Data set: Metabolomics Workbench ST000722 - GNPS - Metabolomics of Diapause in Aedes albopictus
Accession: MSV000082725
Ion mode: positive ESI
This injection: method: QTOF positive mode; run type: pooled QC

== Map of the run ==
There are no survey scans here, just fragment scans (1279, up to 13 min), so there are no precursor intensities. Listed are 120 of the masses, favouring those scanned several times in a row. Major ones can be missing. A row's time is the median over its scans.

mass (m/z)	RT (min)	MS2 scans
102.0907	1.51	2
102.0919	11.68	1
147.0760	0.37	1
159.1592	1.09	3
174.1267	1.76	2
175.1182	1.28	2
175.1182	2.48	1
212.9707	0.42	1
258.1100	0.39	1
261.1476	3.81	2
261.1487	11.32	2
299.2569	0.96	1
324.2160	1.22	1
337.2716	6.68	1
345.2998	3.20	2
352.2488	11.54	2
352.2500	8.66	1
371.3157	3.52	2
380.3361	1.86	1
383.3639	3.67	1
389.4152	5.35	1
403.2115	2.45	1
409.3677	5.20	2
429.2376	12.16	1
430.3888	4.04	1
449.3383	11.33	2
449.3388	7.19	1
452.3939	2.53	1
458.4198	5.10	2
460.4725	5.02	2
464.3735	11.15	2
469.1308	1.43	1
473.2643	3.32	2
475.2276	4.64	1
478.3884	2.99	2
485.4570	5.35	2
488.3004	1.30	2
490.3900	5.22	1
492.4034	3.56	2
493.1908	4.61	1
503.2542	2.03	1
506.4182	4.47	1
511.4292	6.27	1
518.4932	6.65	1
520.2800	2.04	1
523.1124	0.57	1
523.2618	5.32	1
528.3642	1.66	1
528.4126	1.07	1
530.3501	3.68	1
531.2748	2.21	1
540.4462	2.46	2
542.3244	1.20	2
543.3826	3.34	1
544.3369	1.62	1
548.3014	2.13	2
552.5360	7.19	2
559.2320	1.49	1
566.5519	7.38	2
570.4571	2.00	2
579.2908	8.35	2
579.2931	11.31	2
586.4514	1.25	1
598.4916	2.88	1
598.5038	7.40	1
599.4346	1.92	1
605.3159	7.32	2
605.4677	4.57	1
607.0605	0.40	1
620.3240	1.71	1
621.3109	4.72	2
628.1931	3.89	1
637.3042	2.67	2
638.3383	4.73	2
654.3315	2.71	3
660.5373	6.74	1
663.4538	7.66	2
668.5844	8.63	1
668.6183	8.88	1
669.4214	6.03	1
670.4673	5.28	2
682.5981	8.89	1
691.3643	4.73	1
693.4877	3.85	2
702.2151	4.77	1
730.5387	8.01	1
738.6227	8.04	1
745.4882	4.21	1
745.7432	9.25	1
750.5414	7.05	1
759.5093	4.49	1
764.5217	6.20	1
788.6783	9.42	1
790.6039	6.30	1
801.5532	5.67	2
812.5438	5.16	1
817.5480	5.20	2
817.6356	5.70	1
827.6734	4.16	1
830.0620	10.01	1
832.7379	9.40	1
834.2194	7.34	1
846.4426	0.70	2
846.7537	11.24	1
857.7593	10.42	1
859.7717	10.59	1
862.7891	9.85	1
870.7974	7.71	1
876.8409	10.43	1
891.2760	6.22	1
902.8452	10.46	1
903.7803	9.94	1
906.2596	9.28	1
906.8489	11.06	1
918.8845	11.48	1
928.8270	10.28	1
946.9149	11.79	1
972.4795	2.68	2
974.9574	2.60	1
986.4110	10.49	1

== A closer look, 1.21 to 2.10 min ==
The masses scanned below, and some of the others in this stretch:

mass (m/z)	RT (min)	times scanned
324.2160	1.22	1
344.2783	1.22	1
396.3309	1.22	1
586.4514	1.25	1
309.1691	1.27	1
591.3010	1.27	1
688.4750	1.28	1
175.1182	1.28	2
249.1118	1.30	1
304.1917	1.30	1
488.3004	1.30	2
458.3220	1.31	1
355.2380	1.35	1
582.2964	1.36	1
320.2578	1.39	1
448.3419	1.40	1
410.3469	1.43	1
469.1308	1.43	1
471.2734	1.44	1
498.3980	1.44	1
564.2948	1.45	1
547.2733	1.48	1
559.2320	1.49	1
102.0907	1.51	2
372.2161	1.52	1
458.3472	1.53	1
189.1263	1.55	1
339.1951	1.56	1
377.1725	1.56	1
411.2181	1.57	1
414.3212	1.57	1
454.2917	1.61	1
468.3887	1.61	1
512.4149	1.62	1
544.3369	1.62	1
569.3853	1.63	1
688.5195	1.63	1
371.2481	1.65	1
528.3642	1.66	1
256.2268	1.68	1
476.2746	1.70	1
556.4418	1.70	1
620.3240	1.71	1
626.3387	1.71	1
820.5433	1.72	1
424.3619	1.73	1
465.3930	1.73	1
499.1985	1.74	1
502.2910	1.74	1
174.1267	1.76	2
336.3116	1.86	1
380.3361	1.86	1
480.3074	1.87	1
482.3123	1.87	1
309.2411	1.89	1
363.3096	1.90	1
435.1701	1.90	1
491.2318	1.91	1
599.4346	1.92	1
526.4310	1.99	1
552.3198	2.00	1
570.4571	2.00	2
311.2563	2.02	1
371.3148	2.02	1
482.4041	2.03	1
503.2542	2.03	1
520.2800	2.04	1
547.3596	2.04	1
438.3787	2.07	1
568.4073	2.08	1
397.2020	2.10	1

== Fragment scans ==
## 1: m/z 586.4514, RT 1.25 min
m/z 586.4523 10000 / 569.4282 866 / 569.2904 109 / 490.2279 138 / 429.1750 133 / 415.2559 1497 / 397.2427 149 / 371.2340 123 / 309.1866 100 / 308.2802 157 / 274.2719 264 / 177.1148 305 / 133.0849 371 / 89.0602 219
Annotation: Composition C29H64NO10+; not identified further. (p = 0.99). Likely class: Organooxygen compounds.
Peaks: 586.4523: precursor; 569.4282: C29H61O10+ loss of NH3; 415.2559: C18H39O10+; 274.2719: C16H36NO2+; 133.0849: C6H13O3+; 89.0602: C4H9O2+

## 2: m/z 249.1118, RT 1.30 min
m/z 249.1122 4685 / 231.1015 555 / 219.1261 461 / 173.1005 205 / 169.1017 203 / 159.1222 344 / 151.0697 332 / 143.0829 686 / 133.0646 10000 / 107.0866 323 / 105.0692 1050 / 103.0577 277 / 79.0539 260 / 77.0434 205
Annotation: Composition C14H17O4+; not identified further. (p = 1.00).
Peaks: 249.1122: precursor; 231.1015: C14H15O3+ loss of H2O; 133.0646: C9H9O+; 105.0692: C8H9+

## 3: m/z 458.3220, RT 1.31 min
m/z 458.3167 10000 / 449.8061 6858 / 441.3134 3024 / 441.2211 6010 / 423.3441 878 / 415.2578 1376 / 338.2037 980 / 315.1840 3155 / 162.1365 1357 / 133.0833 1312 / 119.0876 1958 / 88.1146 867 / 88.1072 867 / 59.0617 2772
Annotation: Formula: undetermined. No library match.

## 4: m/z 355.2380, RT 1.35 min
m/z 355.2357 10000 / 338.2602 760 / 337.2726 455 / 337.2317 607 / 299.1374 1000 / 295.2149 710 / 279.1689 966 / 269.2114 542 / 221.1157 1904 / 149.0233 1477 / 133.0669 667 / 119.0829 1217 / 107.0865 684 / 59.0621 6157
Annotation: Composition C22H31N2O2+; not identified further. Another ion of the same compound would help confirm this.

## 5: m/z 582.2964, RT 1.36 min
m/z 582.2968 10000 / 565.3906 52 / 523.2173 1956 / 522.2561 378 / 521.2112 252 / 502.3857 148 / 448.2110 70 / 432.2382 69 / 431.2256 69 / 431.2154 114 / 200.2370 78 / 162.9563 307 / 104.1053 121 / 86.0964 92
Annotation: Probably LPC 20:4, C28H50NO7P, as [M+K]+. Another ion of the same compound would help confirm this. (p = 0.76).
Peaks: 582.2968: precursor; 523.2173: C25H41KO7P+ loss of C3H9N; 162.9563: C2H5KO4P+; 86.0964: C5H12N+

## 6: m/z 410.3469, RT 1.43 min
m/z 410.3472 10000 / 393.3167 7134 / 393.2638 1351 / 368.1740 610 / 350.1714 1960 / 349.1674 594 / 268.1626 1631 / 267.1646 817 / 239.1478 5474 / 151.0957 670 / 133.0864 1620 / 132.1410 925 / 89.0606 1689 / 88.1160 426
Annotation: Fragments with one fitting formula: 133.0864 C6H13O3+, 89.0606 C4H9O2+. Commonly read as 133.0864 (polyethylene glycol unit), 89.0606 (polyethylene glycol unit), though other structures fit. Formula: undetermined. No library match.

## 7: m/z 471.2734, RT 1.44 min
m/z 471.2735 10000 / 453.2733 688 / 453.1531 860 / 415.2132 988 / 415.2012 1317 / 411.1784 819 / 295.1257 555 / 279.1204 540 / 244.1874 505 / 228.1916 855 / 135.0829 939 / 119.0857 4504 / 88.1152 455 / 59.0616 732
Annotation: Fragments with one fitting formula: 119.0857 C9H11+. Formula: undetermined. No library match.

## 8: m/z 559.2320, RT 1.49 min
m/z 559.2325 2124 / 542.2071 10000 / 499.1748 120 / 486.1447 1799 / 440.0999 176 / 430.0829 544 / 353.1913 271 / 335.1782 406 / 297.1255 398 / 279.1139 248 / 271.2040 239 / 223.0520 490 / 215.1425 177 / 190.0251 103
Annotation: Neutral losses: NH3 to 542.2071. Candidate ion formulas, none certain: C25H39N2O10S+, score 0.29. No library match.

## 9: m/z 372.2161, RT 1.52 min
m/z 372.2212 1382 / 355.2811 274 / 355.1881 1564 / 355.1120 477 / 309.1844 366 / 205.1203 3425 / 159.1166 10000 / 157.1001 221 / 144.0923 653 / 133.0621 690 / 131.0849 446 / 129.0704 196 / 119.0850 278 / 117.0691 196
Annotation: C22H30NO4+; most likely C22H26O4 as [M+NH4]+. No structure assigned. (p = 0.94).
Peaks: 355.1881: C22H27O4+ loss of NH3; 159.1166: C12H15+; 131.0849: C10H11+

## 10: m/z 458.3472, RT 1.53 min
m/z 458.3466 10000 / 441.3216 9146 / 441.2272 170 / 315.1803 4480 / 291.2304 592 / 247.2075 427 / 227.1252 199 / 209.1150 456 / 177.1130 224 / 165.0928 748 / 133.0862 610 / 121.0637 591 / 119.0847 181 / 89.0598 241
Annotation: C25H48NO6+; most likely C25H44O6 as [M+NH4]+. No structure assigned. (p = 0.99). Likely class: Benzene and substituted derivatives.
Ranked candidates for C25H44O6 [M+NH4]+: CCCCCCC(C)(C)c1ccc(OCCOCCOCCOCCOCCO)cc1 0.50; CCCCCCCCCc1ccc(OCCOCCOCCOCCOCCO)cc1 0.06; CCC(C)CCC(CC)c1ccc(OCCOCCOCCOCCOCCO)cc1 0.04; CCCCCC(C)(CC)c1ccc(OCCOCCOCCOCCOCCO)cc1 0.04; not listed 0.36
Peaks: 458.3466: precursor; 441.3216: C25H45O6+ loss of NH3; 315.1803: C16H27O6+; 121.0637: C8H9O+

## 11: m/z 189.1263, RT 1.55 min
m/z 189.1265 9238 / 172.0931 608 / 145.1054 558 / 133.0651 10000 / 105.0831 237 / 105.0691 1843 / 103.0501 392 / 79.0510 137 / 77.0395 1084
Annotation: Composition C13H17O+; not identified further. (p = 0.99).
Ranked candidates for C13H16O [M+H]+: 1-(4-ethylphenyl)-3-methylbut-2-en-1-one, CCc1ccc(C(=O)C=C(C)C)cc1 0.12; not listed 0.88
Peaks: 189.1265: precursor; 133.0651: C9H9O+ loss of C4H8; 105.0691: C8H9+ loss of C5H8O; 77.0395: C6H5+

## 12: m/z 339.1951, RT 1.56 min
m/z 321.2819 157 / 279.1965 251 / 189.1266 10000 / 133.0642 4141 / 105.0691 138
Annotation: Composition C22H27O3+; not identified further. (p = 0.99).
Peaks: 189.1266: C13H17O+; 133.0642: C9H9O+

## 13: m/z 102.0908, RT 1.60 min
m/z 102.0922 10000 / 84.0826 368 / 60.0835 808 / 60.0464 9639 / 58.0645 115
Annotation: Tentative composition C5H12NO+.

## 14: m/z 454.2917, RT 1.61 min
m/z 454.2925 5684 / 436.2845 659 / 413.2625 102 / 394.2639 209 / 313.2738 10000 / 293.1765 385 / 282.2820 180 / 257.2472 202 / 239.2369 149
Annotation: Level 3: LPE 16:0 | C21H44NO7P | [M+H]+. Branching and the place of the chain on the backbone are not determined.
Peaks: 454.2925: precursor; 436.2845: C21H43NO6P+ loss of H2O; 313.2738: C19H37O3+

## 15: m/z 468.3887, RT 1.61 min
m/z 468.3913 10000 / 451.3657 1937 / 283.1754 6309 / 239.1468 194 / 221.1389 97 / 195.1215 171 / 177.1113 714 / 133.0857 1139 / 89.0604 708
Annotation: C24H54NO7+; most likely C24H50O7 as [M+NH4]+. No structure assigned. (p = 0.98). Likely class: Organooxygen compounds.
Ranked candidates for C24H50O7 [M+NH4]+: Hexaethylene glycol monododecyl ether, CCCCCCCCCCCCOCCOCCOCCOCCOCCOCCO 0.45; CCCCCCCCCCC(C)OCCOCCOCCOCCOCCOCCO (in silico) 0.04; CCCCCCCC(CCCC)OCCOCCOCCOCCOCCOCCO 0.03; not listed 0.48
Peaks: 468.3913: precursor; 451.3657: C24H51O7+ loss of NH3; 283.1754: C12H27O7+

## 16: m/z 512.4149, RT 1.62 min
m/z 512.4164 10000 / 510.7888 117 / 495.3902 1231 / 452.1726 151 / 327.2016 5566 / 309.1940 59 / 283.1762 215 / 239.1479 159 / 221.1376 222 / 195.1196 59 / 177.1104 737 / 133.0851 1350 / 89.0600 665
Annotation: C26H58NO8+; most likely C26H54O8 as [M+NH4]+. No structure assigned. (p = 0.97). Likely class: Organooxygen compounds.
Ranked candidates for C26H54O8 [M+NH4]+: Dodecylheptaglycol, CCCCCCCCCCCCOCCOCCOCCOCCOCCOCCOCCO 0.18; CCCCCCCCCCC(C)OCCOCCOCCOCCOCCOCCOCCO (in silico) 0.07; CCCCCCCC(CCCC)OCCOCCOCCOCCOCCOCCOCCO 0.06; not listed 0.69
Peaks: 512.4164: precursor; 495.3902: C26H55O8+ loss of NH3; 327.2016: C14H31O8+; 133.0851: C6H13O3+; 89.0600: C4H9O2+

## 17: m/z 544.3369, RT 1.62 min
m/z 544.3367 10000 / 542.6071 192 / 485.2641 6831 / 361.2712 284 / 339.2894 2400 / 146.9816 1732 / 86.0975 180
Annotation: C26H52NNaO7P+; most likely C26H52NO7P as [M+Na]+. No structure assigned. (p = 0.98). Likely class: Glycerophospholipids.
Peaks: 544.3367: precursor; 485.2641: C23H43NaO7P+ loss of C3H9N; 339.2894: C21H39O3+; 146.9816: C2H5NaO4P+

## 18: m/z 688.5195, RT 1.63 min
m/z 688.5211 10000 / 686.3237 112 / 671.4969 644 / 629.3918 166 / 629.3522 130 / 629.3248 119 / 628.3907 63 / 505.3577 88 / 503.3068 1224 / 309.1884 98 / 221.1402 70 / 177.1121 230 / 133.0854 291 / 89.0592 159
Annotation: C34H74NO12+; most likely C34H70O12 as [M+NH4]+. No structure assigned. (p = 0.93). Likely class: Organooxygen compounds.
Ranked candidates for C34H70O12 [M+NH4]+: CCCCCCCCCCCCOCCOCCOCCOCCOCCOCCOCCOCCOCCOCCOCCO 0.15; CCCCCCCCCCC(C)OCCOCCOCCOCCOCCOCCOCCOCCOCCOCCOCCO (in silico) 0.05; not listed 0.80
Peaks: 688.5211: precursor; 671.4969: C34H71O12+ loss of NH3; 503.3068: C22H47O12+; 309.1884: C14H29O7+; 177.1121: C8H17O4+; 133.0854: C6H13O3+; 89.0592: C4H9O2+

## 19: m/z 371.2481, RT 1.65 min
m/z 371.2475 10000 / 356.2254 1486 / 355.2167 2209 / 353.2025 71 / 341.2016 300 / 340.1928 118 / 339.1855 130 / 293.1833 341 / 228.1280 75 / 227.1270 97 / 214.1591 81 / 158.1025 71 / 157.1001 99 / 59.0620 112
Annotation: Composition C26H31N2+; not identified further. (p = 0.99).
Peaks: 371.2475: precursor; 355.2167: C25H27N2+ loss of CH4; 341.2016: C24H25N2+ loss of C2H6; 157.1001: C12H13+

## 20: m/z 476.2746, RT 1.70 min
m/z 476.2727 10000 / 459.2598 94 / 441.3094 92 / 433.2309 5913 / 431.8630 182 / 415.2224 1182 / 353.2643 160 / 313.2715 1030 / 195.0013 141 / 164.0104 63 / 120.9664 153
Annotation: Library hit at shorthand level: LPE 16:0 | C21H44NO7P | [M+Na]+. Class: lysophosphatidylethanolamine.
Peaks: 476.2727: precursor; 433.2309: C19H39NaO7P+ loss of C2H5N; 415.2224: C19H37NaO6P+ loss of C2H7NO; 353.2643: C19H38NaO4+; 313.2715: C19H37O3+; 195.0013: C3H9NaO6P+

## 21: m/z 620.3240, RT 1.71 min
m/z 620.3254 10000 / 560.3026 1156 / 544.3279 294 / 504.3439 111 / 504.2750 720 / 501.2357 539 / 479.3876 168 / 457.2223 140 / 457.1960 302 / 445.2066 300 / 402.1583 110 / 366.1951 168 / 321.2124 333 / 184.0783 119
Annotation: Neutral losses: C2H4O2 to 560.3026. Formula: undetermined. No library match.

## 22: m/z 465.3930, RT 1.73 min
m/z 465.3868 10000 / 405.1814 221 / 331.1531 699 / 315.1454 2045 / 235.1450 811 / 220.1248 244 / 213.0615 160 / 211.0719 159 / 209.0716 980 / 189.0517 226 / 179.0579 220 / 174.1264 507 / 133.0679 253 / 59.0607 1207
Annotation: Tentative composition C24H53N2O6+. Another ion of the same compound would help confirm this.

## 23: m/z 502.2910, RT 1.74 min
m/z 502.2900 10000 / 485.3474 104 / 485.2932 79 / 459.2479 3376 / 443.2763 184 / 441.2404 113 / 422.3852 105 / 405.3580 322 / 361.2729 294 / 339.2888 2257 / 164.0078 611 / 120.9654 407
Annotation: Level 3: C23H46NO7P | [M+Na]+ | LPE 18:1 or isomer. (lysophosphatidylethanolamine).
Peaks: 502.2900: precursor; 459.2479: C21H41NaO7P+ loss of C2H5N; 441.2404: C21H39NaO6P+ loss of C2H7NO; 164.0078: C2H8NNaO4P+

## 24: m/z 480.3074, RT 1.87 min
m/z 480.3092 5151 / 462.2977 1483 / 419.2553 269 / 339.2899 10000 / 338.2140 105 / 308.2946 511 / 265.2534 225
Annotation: LPE 18:1, C23H46NO7P, [M+H]+; lysophosphatidylethanolamine by its class-specific fragments.
Peaks: 480.3092: precursor; 462.2977: C23H45NO6P+ loss of H2O; 339.2899: C21H39O3+; 308.2946: C20H38NO+

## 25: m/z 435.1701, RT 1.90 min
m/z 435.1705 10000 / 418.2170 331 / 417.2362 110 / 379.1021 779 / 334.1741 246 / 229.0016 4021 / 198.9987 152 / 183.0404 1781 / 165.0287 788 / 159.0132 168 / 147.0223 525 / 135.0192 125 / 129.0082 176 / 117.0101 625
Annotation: C19H33O7P2+; most likely C19H32O7P2 as [M+H]+. No structure assigned. (p = 0.93). Likely class: Benzene and substituted derivatives.
Ranked candidates for C19H32O7P2 [M+H]+: CC(C)(C)c1ccc(OP2OCC(CO)(COP(O)O)CO2)c(C(C)(C)C)c1 (in silico) 0.20; not listed 0.80
Peaks: 435.1705: precursor; 229.0016: C5H11O6P2+

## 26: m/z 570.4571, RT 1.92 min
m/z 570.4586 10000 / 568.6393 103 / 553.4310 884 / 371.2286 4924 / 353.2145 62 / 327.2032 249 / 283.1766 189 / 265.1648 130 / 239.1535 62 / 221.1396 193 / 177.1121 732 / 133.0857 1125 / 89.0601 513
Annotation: C29H64NO9+; most likely C29H60O9 as [M+NH4]+. No structure assigned. (p = 0.96). Likely class: Organooxygen compounds.
Ranked candidates for C29H60O9 [M+NH4]+: CCCCCCCCCCCC(C)OCCOCCOCCOCCOCCOCCOCCOCCO 0.23; CCCCCCCCCCCCCOCCOCCOCCOCCOCCOCCOCCOCCO 0.06; CCCCCCC(CCCCCC)OCCOCCOCCOCCOCCOCCOCCOCCO (in silico) 0.03; not listed 0.68
Peaks: 570.4586: precursor; 553.4310: C29H61O9+ loss of NH3; 371.2286: C16H35O9+; 327.2032: C14H31O8+; 177.1121: C8H17O4+; 133.0857: C6H13O3+; 89.0601: C4H9O2+

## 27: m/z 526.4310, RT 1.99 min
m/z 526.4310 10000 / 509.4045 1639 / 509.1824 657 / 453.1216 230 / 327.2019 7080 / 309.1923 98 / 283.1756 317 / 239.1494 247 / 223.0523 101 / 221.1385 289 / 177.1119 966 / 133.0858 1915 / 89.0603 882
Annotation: C27H60NO8+; most likely C27H56O8 as [M+NH4]+. No structure assigned. (p = 0.92). Likely class: Organooxygen compounds.
Peaks: 526.4310: precursor; 509.4045: C27H57O8+ loss of NH3; 327.2019: C14H31O8+; 283.1756: C12H27O7+

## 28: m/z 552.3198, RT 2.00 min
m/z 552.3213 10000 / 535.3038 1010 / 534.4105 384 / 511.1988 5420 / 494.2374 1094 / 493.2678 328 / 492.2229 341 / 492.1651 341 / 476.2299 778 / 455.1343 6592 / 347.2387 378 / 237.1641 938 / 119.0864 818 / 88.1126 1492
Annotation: Fragments with one fitting formula: 119.0864 C9H11+, 88.1126 C5H14N+. Formula: undetermined. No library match.

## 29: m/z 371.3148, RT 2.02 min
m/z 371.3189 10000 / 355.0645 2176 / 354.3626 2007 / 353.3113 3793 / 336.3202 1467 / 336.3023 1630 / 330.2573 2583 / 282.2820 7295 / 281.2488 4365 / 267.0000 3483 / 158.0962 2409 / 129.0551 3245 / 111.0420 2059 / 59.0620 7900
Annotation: Tentative composition C22H43O4+. The call may need more than this one scan.

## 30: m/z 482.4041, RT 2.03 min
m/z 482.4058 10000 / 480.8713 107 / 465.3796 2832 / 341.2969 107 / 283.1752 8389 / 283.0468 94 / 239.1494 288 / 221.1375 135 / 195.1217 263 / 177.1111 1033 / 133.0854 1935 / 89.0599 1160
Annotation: C25H56NO7+; most likely C25H52O7 as [M+NH4]+. No structure assigned. (p = 0.94). Likely class: Organooxygen compounds.
Ranked candidates for C25H52O7 [M+NH4]+: CCCCCCCCCCCCCOCCOCCOCCOCCOCCOCCO 0.22; CCCCCCCCCCCC(C)OCCOCCOCCOCCOCCOCCO (in silico) 0.10; not listed 0.68
Peaks: 482.4058: precursor; 465.3796: C25H53O7+ loss of NH3; 283.1752: C12H27O7+

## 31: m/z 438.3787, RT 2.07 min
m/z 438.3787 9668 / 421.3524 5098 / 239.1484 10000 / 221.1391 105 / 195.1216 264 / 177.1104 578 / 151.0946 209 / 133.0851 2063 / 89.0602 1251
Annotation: C23H52NO6+; most likely C23H48O6 as [M+NH4]+. No structure assigned. (p = 0.98). Likely class: Organooxygen compounds.
Ranked candidates for C23H48O6 [M+NH4]+: 2-[2-[2-[2-(2-tridecoxyethoxy)ethoxy]ethoxy]ethoxy]ethanol, CCCCCCCCCCCCCOCCOCCOCCOCCOCCO 0.20; CCCCCCCCCCCC(C)OCCOCCOCCOCCOCCO (in silico) 0.08; CC(C)CC(C)CCCC(C)CCOCCOCCOCCOCCOCCO 0.03; not listed 0.69
Peaks: 438.3787: precursor; 421.3524: C23H49O6+ loss of NH3; 239.1484: C10H23O6+

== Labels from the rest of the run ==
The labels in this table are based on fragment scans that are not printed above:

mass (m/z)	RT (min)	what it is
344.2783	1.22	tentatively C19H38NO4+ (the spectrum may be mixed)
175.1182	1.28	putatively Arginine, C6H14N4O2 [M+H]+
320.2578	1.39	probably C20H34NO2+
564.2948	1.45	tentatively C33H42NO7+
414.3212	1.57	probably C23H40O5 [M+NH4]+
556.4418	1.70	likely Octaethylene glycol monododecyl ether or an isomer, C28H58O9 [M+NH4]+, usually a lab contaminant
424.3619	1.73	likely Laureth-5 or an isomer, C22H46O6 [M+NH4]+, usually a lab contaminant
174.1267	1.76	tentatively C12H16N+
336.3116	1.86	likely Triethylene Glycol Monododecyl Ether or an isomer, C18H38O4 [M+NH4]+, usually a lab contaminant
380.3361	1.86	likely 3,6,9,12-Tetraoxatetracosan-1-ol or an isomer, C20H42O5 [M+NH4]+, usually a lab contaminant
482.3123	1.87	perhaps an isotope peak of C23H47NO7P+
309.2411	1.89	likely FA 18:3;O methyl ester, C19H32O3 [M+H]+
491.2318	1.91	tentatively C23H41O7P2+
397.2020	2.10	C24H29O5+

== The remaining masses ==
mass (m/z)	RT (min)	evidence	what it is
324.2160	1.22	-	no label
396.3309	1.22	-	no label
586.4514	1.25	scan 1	C29H64NO10+
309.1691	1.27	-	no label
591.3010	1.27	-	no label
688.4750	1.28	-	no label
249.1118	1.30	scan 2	C14H17O4+
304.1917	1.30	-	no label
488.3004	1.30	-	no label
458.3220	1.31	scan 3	no label
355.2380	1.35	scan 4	probably C22H31N2O2+
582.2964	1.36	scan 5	likely LPC 20:4, C28H50NO7P [M+K]+
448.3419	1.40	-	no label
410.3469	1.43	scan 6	no label
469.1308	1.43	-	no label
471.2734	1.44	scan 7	no label
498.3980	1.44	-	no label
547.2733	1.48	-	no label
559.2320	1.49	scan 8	no label
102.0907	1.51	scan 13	tentatively C5H12NO+
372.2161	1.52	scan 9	probably C22H26O4 [M+NH4]+
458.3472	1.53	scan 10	probably C25H44O6 [M+NH4]+
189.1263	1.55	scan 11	C13H17O+
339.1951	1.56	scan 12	C22H27O3+
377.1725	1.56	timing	probably [M+Na]+ of the molecule that gives 372.2161 (C22H26O4)
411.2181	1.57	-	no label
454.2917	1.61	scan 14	LPE 16:0, C21H44NO7P [M+H]+
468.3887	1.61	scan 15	probably C24H50O7 [M+NH4]+, in a PEG-type series, so probably a contaminant
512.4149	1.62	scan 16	probably C26H54O8 [M+NH4]+, in a PEG-type series, so probably a contaminant
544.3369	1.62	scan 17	probably C26H52NO7P [M+Na]+
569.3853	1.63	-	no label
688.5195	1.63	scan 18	probably C34H70O12 [M+NH4]+
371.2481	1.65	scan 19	C26H31N2+
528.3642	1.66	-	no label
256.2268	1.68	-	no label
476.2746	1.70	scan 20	putatively LPE 16:0, C21H44NO7P [M+Na]+
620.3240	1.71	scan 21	no label
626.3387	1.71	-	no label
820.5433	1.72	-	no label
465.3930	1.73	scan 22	tentatively C24H53N2O6+
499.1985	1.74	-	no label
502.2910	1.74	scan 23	tentatively LPE 18:1 or an isomer, C23H46NO7P [M+Na]+
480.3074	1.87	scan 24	LPE 18:1, C23H46NO7P [M+H]+
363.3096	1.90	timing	probably [M+H]+ of the molecule that gives 380.3361 (likely 3,6,9,12-Tetraoxatetracosan-1-ol or an isomer), usually a lab contaminant
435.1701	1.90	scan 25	probably C19H32O7P2 [M+H]+
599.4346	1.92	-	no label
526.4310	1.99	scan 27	probably C27H56O8 [M+NH4]+, in a PEG-type series, so probably a contaminant
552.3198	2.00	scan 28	no label
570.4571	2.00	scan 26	probably C29H60O9 [M+NH4]+, in a PEG-type series, so probably a contaminant
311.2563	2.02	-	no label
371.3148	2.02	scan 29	tentatively C22H43O4+
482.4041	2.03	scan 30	probably C25H52O7 [M+NH4]+, in a PEG-type series, so probably a contaminant
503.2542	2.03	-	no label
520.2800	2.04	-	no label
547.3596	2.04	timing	probably [M+K]+ of the molecule that gives 526.4310 (C27H56O8), in a PEG-type series, so probably a contaminant
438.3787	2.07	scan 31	probably C23H48O6 [M+NH4]+, in a PEG-type series, so probably a contaminant
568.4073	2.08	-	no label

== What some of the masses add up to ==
- At 1.52 min, 2 masses probably come from one molecule, C22H26O4: 372.2161 [M+NH4]+ and 377.1725 [M+Na]+.
- At 1.86 min, 2 masses probably come from one molecule, likely 3,6,9,12-Tetraoxatetracosan-1-ol or an isomer (C20H42O5), usually a lab contaminant: 380.3361 [M+NH4]+ and 363.3096 [M+H]+.
- At 1.99 min, 2 masses probably come from one molecule, C27H56O8, in a PEG-type series, so probably a contaminant: 526.4310 [M+NH4]+ and 547.3596 [M+K]+.